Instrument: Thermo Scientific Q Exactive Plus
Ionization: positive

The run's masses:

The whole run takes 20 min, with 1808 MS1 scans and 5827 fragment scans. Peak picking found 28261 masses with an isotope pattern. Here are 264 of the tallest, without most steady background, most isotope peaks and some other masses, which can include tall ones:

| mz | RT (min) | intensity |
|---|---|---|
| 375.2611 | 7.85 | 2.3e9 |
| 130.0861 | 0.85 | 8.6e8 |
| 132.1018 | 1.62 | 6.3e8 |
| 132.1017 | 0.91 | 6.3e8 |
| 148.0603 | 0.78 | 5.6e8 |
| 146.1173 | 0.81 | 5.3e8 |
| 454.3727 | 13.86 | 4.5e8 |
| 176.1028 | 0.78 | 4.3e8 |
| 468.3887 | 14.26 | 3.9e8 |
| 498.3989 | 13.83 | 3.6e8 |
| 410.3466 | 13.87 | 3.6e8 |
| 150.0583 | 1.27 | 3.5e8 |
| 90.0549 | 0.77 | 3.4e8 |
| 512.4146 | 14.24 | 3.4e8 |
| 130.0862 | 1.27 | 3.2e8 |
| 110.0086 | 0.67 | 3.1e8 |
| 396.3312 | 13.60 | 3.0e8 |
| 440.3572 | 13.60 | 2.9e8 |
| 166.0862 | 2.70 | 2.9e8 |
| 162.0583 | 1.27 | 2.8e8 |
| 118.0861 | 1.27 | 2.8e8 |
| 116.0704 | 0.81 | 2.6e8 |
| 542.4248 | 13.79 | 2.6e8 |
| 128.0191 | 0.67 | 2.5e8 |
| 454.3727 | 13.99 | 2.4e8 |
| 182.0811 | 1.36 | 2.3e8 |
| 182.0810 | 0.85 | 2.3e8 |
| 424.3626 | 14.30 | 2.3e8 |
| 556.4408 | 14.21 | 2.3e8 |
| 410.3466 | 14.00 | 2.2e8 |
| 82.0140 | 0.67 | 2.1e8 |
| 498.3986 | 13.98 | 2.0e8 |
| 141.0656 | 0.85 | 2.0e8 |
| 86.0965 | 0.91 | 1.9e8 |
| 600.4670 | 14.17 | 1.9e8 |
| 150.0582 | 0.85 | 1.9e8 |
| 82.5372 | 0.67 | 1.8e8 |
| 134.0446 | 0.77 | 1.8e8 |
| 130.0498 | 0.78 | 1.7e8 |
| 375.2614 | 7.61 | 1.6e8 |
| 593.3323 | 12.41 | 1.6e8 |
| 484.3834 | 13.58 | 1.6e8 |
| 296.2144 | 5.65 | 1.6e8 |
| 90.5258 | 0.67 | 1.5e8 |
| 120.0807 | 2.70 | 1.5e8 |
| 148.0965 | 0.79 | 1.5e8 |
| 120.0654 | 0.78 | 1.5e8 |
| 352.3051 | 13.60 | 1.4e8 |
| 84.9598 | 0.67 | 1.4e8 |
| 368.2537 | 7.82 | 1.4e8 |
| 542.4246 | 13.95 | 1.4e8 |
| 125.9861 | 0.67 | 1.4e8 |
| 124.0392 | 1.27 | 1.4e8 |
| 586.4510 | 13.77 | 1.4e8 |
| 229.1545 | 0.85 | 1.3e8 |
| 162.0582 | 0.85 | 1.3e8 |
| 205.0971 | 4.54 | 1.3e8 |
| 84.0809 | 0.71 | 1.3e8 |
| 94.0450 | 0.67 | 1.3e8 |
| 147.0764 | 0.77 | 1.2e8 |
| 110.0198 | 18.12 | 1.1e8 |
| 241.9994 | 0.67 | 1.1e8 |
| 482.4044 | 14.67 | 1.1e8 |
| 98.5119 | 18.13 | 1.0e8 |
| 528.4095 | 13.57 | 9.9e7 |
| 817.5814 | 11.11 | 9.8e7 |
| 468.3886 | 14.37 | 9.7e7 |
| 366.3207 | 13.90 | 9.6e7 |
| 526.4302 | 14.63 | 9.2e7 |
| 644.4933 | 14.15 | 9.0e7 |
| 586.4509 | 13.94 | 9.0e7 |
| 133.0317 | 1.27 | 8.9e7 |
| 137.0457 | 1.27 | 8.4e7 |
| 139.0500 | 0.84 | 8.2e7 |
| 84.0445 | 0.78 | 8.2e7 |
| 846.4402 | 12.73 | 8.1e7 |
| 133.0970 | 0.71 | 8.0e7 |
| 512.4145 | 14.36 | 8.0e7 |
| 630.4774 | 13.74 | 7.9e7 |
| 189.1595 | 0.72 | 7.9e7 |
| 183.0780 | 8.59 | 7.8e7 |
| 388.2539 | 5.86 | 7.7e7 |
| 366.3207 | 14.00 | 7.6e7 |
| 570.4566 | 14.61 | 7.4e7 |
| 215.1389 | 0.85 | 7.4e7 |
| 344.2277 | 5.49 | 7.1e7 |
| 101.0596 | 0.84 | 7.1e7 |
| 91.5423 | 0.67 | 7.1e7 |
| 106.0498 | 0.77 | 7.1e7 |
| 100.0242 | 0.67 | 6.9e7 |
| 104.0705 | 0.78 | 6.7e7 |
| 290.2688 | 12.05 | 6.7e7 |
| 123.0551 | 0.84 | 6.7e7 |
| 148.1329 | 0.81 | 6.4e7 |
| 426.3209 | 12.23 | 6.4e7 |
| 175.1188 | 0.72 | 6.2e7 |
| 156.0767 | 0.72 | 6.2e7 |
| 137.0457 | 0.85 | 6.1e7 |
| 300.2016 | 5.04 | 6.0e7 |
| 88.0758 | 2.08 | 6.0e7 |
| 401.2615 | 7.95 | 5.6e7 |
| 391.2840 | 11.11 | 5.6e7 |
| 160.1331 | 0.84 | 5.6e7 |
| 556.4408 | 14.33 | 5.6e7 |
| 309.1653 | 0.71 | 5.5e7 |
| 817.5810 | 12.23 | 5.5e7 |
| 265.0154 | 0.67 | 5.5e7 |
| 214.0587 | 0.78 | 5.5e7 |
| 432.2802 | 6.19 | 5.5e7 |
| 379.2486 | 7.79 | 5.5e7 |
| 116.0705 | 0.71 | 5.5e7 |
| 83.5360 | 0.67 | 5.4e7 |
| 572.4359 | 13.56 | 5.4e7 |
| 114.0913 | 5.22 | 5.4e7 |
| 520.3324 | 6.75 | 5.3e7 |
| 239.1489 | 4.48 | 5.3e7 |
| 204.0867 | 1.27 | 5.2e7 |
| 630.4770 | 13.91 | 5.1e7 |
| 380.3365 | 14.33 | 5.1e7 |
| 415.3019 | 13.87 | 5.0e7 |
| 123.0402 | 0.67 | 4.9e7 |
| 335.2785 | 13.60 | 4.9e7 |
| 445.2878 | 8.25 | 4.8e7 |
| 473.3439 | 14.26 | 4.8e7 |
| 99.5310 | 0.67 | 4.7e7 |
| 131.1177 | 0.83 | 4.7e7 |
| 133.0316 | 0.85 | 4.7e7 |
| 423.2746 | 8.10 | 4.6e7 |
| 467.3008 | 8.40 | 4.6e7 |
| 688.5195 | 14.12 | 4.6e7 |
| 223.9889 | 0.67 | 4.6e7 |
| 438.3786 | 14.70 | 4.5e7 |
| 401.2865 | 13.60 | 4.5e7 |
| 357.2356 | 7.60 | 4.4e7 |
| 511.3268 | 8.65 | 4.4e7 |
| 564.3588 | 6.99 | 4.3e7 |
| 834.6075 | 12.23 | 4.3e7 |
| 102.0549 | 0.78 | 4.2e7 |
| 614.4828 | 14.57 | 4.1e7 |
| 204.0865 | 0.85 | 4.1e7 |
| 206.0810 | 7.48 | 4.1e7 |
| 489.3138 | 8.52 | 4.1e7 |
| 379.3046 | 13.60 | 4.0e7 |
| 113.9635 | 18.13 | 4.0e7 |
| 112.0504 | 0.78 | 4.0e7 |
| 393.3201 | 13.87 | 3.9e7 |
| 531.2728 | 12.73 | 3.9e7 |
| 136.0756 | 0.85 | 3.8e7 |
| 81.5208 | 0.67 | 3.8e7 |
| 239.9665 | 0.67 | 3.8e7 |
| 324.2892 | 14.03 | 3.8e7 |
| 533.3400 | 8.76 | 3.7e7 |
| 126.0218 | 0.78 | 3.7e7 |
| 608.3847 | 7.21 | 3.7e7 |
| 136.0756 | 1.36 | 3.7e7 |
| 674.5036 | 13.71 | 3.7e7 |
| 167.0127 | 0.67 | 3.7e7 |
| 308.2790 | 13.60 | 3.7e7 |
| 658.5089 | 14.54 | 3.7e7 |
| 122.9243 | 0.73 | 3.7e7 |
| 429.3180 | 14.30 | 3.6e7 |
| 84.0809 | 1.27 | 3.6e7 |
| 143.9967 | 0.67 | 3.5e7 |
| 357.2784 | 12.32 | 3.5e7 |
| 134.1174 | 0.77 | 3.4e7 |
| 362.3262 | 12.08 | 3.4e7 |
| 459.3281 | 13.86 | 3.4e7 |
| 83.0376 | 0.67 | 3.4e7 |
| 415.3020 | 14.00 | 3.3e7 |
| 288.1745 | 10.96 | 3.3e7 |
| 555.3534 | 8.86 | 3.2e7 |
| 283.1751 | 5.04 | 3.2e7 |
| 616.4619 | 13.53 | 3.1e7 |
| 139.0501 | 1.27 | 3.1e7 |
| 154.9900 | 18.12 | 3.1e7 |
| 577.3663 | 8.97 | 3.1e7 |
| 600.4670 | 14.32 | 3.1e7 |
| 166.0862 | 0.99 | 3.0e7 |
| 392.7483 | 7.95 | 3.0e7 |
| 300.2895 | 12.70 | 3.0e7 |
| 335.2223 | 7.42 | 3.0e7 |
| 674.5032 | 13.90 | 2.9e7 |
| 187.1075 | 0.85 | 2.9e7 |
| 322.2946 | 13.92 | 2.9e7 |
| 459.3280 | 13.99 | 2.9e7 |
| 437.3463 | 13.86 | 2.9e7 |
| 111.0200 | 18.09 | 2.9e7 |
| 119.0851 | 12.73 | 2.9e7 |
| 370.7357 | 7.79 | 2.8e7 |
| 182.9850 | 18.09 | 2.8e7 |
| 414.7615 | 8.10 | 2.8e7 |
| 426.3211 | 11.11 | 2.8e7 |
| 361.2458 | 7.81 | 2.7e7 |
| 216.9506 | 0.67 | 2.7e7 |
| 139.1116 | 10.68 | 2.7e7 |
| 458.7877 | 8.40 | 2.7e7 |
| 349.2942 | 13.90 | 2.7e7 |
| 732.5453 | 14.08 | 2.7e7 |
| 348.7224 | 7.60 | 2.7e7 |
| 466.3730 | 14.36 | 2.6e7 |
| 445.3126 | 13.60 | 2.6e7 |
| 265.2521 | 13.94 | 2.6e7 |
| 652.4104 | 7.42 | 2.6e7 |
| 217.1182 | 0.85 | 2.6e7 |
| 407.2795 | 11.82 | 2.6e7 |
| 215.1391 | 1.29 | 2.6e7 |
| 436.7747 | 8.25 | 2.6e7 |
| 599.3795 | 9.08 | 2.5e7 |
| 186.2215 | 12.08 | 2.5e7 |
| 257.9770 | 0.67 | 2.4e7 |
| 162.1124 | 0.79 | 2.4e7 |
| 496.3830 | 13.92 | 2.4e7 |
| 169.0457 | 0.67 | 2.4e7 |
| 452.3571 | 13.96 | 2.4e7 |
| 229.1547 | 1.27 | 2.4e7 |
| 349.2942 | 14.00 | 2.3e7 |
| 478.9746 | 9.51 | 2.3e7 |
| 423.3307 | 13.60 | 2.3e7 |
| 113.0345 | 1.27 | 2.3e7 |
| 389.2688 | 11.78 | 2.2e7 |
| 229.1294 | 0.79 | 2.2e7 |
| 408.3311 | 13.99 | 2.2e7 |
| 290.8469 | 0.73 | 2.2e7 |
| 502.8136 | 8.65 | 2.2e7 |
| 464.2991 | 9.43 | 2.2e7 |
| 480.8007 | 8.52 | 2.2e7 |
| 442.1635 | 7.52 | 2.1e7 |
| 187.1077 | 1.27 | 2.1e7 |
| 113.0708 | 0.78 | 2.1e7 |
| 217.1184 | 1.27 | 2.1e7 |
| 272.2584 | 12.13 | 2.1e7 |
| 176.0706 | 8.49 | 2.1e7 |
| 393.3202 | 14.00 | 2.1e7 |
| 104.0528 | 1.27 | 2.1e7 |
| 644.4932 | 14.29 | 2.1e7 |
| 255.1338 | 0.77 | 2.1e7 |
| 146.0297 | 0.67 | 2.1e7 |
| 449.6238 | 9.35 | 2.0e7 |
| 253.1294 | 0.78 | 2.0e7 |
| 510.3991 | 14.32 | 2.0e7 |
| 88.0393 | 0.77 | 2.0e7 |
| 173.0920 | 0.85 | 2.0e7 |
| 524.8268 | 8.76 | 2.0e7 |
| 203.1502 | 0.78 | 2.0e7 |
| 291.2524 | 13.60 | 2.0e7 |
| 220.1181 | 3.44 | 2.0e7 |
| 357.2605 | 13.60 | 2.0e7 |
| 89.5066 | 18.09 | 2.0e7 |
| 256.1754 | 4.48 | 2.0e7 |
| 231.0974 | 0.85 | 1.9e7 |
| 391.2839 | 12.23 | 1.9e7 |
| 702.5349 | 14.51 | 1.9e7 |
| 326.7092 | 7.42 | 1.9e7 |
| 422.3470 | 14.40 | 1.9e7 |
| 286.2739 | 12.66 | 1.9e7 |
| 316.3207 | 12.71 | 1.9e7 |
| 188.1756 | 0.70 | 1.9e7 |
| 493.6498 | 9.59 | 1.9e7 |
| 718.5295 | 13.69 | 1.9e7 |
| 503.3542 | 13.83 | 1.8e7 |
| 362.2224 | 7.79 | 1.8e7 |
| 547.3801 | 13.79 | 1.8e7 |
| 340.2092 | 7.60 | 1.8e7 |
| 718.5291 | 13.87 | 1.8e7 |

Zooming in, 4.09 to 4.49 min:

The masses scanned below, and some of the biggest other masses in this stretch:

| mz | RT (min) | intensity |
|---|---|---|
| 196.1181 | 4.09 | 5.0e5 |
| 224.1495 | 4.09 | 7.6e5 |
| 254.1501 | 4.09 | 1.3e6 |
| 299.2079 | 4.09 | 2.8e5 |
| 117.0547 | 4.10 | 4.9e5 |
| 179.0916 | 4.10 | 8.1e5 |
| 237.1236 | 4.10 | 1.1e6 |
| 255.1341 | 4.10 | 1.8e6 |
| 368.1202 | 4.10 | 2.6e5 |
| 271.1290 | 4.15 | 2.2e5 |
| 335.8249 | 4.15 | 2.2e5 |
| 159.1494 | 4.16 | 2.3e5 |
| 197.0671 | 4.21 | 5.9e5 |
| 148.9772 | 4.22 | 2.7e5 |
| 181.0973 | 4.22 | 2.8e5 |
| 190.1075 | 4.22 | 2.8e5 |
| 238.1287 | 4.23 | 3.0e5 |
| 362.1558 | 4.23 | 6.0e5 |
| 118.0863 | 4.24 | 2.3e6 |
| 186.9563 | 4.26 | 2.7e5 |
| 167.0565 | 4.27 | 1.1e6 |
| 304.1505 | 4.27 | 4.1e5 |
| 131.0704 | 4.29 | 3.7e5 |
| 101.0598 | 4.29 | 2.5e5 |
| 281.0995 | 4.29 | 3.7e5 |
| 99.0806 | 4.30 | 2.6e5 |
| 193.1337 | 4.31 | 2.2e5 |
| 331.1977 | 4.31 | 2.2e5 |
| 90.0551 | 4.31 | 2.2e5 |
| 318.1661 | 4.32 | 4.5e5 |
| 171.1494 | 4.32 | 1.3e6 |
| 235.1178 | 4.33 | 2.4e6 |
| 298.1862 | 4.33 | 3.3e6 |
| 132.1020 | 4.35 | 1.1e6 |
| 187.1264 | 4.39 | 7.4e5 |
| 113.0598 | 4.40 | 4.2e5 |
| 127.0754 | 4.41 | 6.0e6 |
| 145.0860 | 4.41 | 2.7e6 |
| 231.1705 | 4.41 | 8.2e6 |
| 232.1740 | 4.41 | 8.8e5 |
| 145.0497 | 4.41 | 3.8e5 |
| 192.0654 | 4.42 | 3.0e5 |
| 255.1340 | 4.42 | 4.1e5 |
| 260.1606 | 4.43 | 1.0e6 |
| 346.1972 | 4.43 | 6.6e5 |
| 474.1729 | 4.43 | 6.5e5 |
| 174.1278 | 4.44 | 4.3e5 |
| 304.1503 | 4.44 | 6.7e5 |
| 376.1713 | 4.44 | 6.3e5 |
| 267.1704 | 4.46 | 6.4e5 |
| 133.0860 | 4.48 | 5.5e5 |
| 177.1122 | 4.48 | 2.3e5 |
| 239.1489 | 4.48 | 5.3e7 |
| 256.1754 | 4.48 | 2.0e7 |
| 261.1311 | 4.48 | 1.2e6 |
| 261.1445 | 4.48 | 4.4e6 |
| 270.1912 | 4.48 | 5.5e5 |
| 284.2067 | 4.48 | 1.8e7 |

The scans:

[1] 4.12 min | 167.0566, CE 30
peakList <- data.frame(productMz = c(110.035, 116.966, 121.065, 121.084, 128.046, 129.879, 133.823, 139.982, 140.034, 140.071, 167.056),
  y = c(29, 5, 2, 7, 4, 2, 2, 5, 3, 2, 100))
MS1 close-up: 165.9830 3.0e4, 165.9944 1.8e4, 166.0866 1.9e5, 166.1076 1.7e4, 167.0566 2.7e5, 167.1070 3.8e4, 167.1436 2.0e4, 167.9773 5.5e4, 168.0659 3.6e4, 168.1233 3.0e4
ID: Likely 1-Methylxanthine, Cn1c(=O)[nH]c2nc[nH]c2c1=O (C6H6N4O2, [M+H]+). Class: Imidazopyrimidines. This scan alone may not settle the call.
Structure candidates for C6H6N4O2 [M+H]+, most likely first:
  0.82 1-Methylxanthine, Cn1c(=O)[nH]c2nc[nH]c2c1=O
  0.18 none of these
Peak formulas, by exact mass:
  167.056: precursor
  128.046: C4H6N3O2+ (loss of C2HN)
  110.035: C4H4N3O+ (loss of C2H3NO)

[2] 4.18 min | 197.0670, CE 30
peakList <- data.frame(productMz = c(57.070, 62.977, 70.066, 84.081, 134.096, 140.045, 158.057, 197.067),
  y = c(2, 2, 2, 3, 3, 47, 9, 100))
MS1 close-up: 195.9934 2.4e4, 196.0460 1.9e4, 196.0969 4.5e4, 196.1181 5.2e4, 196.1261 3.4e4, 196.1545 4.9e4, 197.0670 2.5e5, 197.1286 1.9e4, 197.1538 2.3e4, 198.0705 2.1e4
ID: Tentatively 1,7-dimethyluric acid, Cn1c(=O)[nH]c2[nH]c(=O)n(C)c2c1=O (C7H8N4O3, [M+H]+). Class: Imidazopyrimidines.
Structure candidates for C7H8N4O3 [M+H]+, most likely first:
  0.58 1,7-dimethyluric acid, Cn1c(=O)[nH]c2[nH]c(=O)n(C)c2c1=O
  0.04 1,9-dimethyluric acid, Cn1c(=O)[nH]c2c([nH]c(=O)n2C)c1=O
  0.03 1,3-dimethyluric acid, Cn1c(=O)c2[nH]c(=O)[nH]c2n(C)c1=O
  0.35 none of these
Peak formulas, by exact mass:
  197.067: precursor
  158.057: C5H8N3O3+ (loss of C2HN)
  140.045: C5H6N3O2+ (loss of C2H3NO)

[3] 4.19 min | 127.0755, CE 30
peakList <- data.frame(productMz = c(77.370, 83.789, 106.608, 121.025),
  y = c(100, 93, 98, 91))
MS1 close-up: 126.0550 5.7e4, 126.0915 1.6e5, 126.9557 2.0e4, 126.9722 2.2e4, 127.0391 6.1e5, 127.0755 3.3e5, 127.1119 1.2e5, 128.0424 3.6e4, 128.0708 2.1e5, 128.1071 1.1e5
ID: Ion formula probably C7H11O2+. This scan alone may not settle the call. Much of the strong signal is not assigned to this ion. The spectrum may be mixed.

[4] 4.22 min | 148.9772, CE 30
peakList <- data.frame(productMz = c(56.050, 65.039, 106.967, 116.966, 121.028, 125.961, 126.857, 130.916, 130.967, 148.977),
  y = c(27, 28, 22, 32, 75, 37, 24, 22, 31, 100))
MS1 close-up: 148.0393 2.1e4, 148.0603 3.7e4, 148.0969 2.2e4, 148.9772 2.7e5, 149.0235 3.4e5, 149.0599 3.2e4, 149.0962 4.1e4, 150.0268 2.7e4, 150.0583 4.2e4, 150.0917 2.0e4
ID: Reads as inorganic or metal-containing ion. This scan alone may not settle the call. The spectrum may be mixed.

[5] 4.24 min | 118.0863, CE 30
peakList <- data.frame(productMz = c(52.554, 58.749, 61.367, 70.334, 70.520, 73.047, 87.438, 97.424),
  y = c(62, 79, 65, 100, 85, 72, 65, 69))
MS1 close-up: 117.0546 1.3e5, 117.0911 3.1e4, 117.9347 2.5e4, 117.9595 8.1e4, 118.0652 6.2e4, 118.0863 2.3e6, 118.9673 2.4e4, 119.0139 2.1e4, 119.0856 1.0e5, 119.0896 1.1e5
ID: Ion formula probably C5H12NO2+. This scan alone may not settle the call. Much of the strong signal is not assigned to this ion.

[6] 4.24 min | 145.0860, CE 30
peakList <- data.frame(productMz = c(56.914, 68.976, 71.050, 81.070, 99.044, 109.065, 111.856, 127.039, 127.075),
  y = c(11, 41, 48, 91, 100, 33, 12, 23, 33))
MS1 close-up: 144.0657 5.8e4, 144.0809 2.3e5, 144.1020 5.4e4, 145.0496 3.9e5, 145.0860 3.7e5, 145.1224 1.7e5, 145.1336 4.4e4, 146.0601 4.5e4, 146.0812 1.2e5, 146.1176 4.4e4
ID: C7H13O3+; most likely C7H12O3 as [M+H]+. No structure assigned. The spectrum may be mixed.
Peak formulas, by exact mass:
  127.075: C7H11O2+ (loss of H2O)
  109.065: C7H9O+ (loss of 2 H2O)
  99.044: C5H7O2+ (loss of C2H6O)
  81.070: C6H9+ (loss of CH2O2 + H2O)
  71.050: C4H7O+ (loss of C3H6O2)

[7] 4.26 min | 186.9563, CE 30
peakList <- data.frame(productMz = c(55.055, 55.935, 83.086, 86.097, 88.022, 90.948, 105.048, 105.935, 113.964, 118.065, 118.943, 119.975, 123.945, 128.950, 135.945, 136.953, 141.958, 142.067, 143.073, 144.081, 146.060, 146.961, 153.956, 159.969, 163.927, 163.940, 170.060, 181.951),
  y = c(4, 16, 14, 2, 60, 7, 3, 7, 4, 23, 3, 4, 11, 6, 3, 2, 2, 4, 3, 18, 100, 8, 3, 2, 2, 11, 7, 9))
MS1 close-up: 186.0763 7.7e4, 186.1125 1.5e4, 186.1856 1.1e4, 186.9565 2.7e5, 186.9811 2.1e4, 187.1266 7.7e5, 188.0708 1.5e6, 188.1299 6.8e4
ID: Probably not a sample metabolite as such: iron adduct ion, FeC4H5NO4+. The spectrum may be mixed.

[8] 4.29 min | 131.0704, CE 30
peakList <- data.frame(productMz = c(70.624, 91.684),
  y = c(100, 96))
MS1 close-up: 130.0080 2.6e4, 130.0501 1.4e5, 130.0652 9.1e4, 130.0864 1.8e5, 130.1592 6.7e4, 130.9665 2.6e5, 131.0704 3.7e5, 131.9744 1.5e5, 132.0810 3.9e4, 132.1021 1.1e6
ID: Ion formula probably C6H11O3+. This scan alone may not settle the call. Much of the strong signal is not assigned to this ion.

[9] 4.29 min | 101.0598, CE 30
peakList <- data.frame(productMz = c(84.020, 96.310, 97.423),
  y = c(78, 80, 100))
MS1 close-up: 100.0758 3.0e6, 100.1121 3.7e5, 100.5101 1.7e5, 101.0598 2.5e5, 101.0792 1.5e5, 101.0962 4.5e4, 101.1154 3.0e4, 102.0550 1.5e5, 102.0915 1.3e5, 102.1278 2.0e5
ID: Ion formula probably C5H9O2+. This scan alone may not settle the call. Much of the strong signal is not assigned to this ion. The spectrum may be mixed.

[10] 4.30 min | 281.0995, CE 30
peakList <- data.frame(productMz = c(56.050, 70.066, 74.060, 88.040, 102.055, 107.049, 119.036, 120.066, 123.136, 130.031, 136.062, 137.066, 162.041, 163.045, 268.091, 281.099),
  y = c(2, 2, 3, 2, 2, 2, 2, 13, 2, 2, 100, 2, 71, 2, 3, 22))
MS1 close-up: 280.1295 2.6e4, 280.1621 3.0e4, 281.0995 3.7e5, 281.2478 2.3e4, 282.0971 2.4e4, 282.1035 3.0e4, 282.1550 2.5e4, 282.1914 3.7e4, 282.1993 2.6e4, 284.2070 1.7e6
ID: Tentatively 3-hydroxy-2-(7H-purin-6-ylcarbamoylamino)butanoic acid, CC(O)C(NC(=O)Nc1ncnc2nc[nH]c12)C(=O)O (C10H12N6O4, [M+H]+).
Structure candidates for C10H12N6O4 [M+H]+, most likely first:
  0.66 3-hydroxy-2-(7H-purin-6-ylcarbamoylamino)butanoic acid, CC(O)C(NC(=O)Nc1ncnc2nc[nH]c12)C(=O)O
  0.34 none of these
Peak formulas, by exact mass:
  281.099: precursor
  162.041: C6H4N5O+
  136.062: C5H6N5+
  120.066: C4H10NO3+

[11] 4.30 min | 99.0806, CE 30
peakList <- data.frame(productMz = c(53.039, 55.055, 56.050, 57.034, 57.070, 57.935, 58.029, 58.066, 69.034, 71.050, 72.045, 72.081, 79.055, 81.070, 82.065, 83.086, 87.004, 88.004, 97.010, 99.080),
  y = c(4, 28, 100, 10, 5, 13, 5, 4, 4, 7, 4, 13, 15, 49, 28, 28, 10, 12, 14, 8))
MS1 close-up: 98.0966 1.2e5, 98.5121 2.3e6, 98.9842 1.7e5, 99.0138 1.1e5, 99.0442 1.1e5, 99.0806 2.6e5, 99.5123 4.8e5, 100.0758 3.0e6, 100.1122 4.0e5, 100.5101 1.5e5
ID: C6H11O+; most likely C6H10O as [M+H]+. No structure assigned. The spectrum may be mixed.

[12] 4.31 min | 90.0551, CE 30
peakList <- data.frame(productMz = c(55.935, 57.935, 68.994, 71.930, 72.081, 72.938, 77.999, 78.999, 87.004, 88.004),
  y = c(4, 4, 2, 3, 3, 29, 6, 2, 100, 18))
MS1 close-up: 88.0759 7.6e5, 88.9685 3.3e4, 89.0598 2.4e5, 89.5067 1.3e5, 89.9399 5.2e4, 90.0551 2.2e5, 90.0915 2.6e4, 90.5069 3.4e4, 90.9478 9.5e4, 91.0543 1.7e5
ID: Composition C3H8NO2+; not identified further. Much of the strong signal is not assigned to this ion. The spectrum may be mixed.

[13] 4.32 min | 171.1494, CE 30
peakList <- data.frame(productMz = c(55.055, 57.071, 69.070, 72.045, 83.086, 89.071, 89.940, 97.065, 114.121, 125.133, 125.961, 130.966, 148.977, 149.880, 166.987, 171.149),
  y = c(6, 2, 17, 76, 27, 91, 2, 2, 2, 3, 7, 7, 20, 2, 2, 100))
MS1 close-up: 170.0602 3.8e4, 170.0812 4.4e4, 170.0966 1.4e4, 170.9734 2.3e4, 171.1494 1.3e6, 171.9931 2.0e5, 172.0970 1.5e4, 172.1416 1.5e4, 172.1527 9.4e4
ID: C9H19N2O+; most likely C9H18N2O as [M+H]+. No structure assigned.
Structure candidates for C9H18N2O [M+H]+, most likely first:
  0.27 3-Cyclohexyl-1,1-dimethylurea, CN(C)C(=O)NC1CCCCC1
  0.73 none of these
Peak formulas, by exact mass:
  171.149: precursor
  89.071: C3H9N2O+ (loss of C6H10)
  83.086: C6H11+ (loss of C3H8N2O)
  72.045: C3H6NO+ (loss of C6H13N)
  69.070: C5H9+
  55.055: C4H7+

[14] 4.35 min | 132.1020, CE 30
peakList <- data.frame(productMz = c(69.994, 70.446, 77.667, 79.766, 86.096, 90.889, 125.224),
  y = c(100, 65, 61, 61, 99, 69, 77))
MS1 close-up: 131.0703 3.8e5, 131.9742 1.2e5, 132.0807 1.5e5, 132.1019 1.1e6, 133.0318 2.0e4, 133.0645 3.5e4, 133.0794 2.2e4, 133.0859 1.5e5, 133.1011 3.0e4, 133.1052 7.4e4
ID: C6H14NO2+; most likely C6H13NO2 as [M+H]+. No structure assigned. Much of the strong signal is not assigned to this ion.

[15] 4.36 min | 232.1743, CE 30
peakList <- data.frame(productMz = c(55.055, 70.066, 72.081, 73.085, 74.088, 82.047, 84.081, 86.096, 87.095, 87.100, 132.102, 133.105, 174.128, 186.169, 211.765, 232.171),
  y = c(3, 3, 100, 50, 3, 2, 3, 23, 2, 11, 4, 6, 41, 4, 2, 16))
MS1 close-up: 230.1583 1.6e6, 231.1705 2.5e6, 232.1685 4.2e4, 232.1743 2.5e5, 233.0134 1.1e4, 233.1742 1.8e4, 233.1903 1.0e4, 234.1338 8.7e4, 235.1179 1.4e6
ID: C11H23N2O3+; most likely C11H22N2O3 as [M+H]+. No structure assigned. Class: Carboxylic acids and derivatives. What was isolated is the M+1 isotope of that ion.

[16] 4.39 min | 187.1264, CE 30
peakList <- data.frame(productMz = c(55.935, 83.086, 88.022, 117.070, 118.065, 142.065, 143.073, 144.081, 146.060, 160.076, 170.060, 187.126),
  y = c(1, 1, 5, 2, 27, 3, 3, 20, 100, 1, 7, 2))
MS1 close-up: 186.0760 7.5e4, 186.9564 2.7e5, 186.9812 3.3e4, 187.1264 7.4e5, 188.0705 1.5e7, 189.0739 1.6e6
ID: Ion formula probably C9H19N2S+. This spectrum alone may not be enough to confirm it. Much of the strong signal is not assigned to this ion.

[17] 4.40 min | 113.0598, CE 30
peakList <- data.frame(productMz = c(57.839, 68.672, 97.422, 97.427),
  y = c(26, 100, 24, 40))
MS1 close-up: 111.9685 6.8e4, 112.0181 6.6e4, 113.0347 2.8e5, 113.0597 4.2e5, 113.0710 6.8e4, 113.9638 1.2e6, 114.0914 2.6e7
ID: Ion formula probably C6H9O2+. This scan alone may not settle the call. Much of the strong signal is not assigned to this ion. The spectrum may be mixed.

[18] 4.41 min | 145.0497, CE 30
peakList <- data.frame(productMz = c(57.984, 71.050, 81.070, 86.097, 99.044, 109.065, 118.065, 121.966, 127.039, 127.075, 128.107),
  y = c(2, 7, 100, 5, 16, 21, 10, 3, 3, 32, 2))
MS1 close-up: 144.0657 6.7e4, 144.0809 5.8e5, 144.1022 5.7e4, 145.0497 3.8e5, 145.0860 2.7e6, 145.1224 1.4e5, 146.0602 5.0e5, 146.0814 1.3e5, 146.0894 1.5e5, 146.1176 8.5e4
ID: Composition C6H9O4+; not identified further. The spectrum may be mixed.

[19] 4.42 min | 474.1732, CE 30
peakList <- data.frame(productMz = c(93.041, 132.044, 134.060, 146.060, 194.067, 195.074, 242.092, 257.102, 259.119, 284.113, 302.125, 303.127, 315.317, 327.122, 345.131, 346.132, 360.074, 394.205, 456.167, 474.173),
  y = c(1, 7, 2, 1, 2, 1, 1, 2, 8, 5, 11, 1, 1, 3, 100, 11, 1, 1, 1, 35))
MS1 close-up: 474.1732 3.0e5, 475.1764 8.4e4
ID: Tentatively Folinic acid, Nc1nc(=O)c2c([nH]1)NCC(CNc1ccc(C(=O)NC(CCC(=O)O)C(=O)O)cc1)N2C=O (C20H23N7O7, [M+H]+). Class: Carboxylic acids and derivatives.
Structure candidates for C20H23N7O7 [M+H]+, most likely first:
  0.58 Folinic acid, Nc1nc(=O)c2c([nH]1)NCC(CNc1ccc(C(=O)NC(CCC(=O)O)C(=O)O)cc1)N2C=O
  0.15 CN1C(=O)c2nc(N)nc(=O)n2CC1CNc1ccc(C(=O)NC(CCC(=O)O)C(=O)O)cc1
  0.05 10-Formyltetrahydrofolate, Nc1nc2c(c(=O)[nH]1)NC(CN(C=O)c1ccc(C(=O)NC(CCC(=O)O)C(=O)O)cc1)CN2
  0.05 Nc1nc(O)c2c(n1)NC(CNc1ccc(C(=O)NC(CCC(=O)O)C(=O)O)cc1)CN2C=O
  0.17 none of these
Peak formulas, by exact mass:
  474.173: precursor
  345.131: C15H17N6O4+
  302.125: C14H16N5O3+
  259.119: C13H15N4O2+
  132.044: C8H6NO+

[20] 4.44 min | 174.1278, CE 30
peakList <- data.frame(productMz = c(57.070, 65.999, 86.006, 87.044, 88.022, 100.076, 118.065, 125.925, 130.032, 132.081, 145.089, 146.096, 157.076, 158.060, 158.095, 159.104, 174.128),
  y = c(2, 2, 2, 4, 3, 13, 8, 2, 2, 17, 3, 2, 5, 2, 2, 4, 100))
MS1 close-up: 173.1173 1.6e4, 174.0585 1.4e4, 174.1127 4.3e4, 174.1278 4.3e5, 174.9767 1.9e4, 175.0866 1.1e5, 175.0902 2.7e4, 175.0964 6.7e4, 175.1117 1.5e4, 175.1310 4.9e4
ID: Tentatively 2,2,4-Trimethyl-1,2-dihydroquinoline, CC1=CC(C)(C)Nc2ccccc21 (C12H15N, [M+H]+). This scan alone may not settle the call.
Structure candidates for C12H15N [M+H]+, most likely first:
  0.53 2,2,4-Trimethyl-1,2-dihydroquinoline, CC1=CC(C)(C)Nc2ccccc21
  0.03 2,2,3-trimethyl-1H-quinoline, CC1=Cc2ccccc2NC1(C)C
  0.44 none of these
Peak formulas, by exact mass:
  174.128: precursor
  159.104: C11H13N+•
  146.096: C10H12N+ (loss of C2H4)
  145.089: C10H11N+•
  132.081: C9H10N+ (loss of C3H6)
  118.065: C8H8N+ (loss of C4H8)
  57.070: C4H9+

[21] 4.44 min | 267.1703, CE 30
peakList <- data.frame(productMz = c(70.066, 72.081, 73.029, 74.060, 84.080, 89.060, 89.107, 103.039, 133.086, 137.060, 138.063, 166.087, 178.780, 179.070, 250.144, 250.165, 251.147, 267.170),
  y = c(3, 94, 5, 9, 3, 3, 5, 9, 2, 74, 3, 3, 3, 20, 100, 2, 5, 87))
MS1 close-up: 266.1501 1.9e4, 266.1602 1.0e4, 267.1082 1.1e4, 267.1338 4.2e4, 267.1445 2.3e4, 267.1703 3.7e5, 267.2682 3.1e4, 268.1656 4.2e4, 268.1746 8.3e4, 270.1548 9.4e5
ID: Tentatively COc1cc(CCC(=O)NCCCCN)ccc1O (C14H22N2O3, [M+H]+). Class: Phenols.
Structure candidates for C14H22N2O3 [M+H]+, most likely first:
  0.54 COc1cc(CCC(=O)NCCCCN)ccc1O
  0.46 none of these
Peak formulas, by exact mass:
  267.170: precursor
  250.144: C14H20NO3+ (loss of NH3)
  179.070: C10H11O3+ (loss of C4H12N2)
  137.060: C8H9O2+
  103.039: C4H7O3+
  89.107: C4H13N2+
  74.060: C3H8NO+
  73.029: C3H5O2+
  72.081: C4H10N+

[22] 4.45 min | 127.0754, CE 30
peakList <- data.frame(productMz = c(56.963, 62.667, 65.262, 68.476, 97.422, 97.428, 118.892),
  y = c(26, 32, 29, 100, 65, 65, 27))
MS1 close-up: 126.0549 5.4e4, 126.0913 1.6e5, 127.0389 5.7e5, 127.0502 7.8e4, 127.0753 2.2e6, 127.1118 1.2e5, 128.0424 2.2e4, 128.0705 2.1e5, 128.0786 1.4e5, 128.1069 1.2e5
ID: Composition C7H11O2+; not identified further. This scan alone may not settle the call. Much of the strong signal is not assigned to this ion.

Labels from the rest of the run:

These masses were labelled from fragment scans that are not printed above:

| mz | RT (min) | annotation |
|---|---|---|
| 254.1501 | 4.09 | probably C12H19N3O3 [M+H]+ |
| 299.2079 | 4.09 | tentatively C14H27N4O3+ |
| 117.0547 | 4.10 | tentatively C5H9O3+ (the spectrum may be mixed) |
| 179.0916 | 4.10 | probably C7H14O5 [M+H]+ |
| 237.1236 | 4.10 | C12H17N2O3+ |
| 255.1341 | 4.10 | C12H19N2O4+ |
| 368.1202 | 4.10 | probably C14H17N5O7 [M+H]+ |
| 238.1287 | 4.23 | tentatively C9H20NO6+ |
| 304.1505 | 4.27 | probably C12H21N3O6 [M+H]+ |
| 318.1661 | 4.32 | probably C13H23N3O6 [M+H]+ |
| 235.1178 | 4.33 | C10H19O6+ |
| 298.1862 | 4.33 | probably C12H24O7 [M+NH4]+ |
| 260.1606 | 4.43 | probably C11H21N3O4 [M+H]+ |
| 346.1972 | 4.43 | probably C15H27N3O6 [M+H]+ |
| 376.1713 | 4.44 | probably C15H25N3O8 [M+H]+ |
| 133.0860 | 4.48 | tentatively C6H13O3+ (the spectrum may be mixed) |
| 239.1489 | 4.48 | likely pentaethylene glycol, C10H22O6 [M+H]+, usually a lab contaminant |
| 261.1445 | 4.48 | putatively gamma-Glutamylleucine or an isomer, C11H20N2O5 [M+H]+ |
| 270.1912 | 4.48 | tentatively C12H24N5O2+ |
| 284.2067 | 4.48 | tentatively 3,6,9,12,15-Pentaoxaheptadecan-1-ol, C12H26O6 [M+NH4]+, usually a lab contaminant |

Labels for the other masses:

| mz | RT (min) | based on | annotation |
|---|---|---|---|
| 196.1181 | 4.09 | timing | probably [M+NH4]+ of the molecule that gives 179.0916 (C7H14O5) |
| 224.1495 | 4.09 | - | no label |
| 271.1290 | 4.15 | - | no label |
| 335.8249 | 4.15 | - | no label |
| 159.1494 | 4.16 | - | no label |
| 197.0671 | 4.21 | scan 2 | tentatively 1,7-dimethyluric acid, C7H8N4O3 [M+H]+ |
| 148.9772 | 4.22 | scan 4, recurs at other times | probably an inorganic or metal-containing ion (perhaps background, or a peak's tail) |
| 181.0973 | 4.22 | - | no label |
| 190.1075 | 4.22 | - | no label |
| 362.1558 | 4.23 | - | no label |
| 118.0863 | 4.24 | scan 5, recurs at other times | tentatively C5H12NO2+ (the spectrum may be mixed) (perhaps background, or a peak's tail) |
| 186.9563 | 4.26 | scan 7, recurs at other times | probably an iron adduct ion (perhaps background, or a peak's tail) |
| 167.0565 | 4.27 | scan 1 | likely 1-Methylxanthine, C6H6N4O2 [M+H]+ |
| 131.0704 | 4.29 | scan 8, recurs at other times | tentatively C6H11O3+ (the spectrum may be mixed) (perhaps background, or a peak's tail) |
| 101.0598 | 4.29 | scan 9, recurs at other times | tentatively C5H9O2+ (the spectrum may be mixed) (perhaps background, or a peak's tail) |
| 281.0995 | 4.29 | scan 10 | tentatively 3-hydroxy-2-(7H-purin-6-ylcarbamoylamino)butanoic acid, C10H12N6O4 [M+H]+ |
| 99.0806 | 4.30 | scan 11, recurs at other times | probably C6H10O [M+H]+ (the spectrum may be mixed) (perhaps background, or a peak's tail) |
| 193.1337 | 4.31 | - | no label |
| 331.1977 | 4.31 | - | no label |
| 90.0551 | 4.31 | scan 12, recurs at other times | probably C3H8NO2+ (the spectrum may be mixed) (perhaps background, or a peak's tail) |
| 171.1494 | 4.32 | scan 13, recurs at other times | probably C9H18N2O [M+H]+ (perhaps background, or a peak's tail) |
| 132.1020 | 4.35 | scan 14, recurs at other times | probably C6H13NO2 [M+H]+ (the spectrum may be mixed) (perhaps background, or a peak's tail) |
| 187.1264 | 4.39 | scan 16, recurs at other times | tentatively C9H19N2S+ (the spectrum may be mixed) (perhaps background, or a peak's tail) |
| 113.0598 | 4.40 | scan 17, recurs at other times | tentatively C6H9O2+ (the spectrum may be mixed) (perhaps background, or a peak's tail) |
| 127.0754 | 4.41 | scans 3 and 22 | tentatively C7H11O2+ (the spectrum may be mixed) |
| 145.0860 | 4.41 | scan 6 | probably C7H12O3 [M+H]+ (the spectrum may be mixed) |
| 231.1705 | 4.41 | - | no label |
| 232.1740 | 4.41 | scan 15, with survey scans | probably an isotope peak of 231.1705 |
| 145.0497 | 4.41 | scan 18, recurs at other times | probably C6H9O4+ (the spectrum may be mixed) (perhaps background, or a peak's tail) |
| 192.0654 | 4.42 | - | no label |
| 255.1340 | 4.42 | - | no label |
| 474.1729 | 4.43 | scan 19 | tentatively Folinic acid, C20H23N7O7 [M+H]+ |
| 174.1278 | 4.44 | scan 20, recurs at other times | tentatively 2,2,4-Trimethyl-1,2-dihydroquinoline, C12H15N [M+H]+, usually a lab contaminant (perhaps background, or a peak's tail) |
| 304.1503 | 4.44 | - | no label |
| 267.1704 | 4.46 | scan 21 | tentatively COc1cc(CCC(=O)NCCCCN)ccc1O, C14H22N2O3 [M+H]+ |
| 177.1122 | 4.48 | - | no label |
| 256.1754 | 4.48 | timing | probably [M+NH4]+ of the molecule that gives 239.1489 (likely pentaethylene glycol), usually a lab contaminant |
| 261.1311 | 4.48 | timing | probably [M+Na]+ of the molecule that gives 239.1489 (likely pentaethylene glycol), usually a lab contaminant |

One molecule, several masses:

- At 4.10 min, 2 masses probably come from one molecule, C7H14O5: 179.0916 [M+H]+ and 196.1181 [M+NH4]+.
- At 4.48 min, 3 masses probably come from one molecule, likely pentaethylene glycol (C10H22O6), usually a lab contaminant: 239.1489 [M+H]+, 261.1311 [M+Na]+ and 256.1754 [M+NH4]+.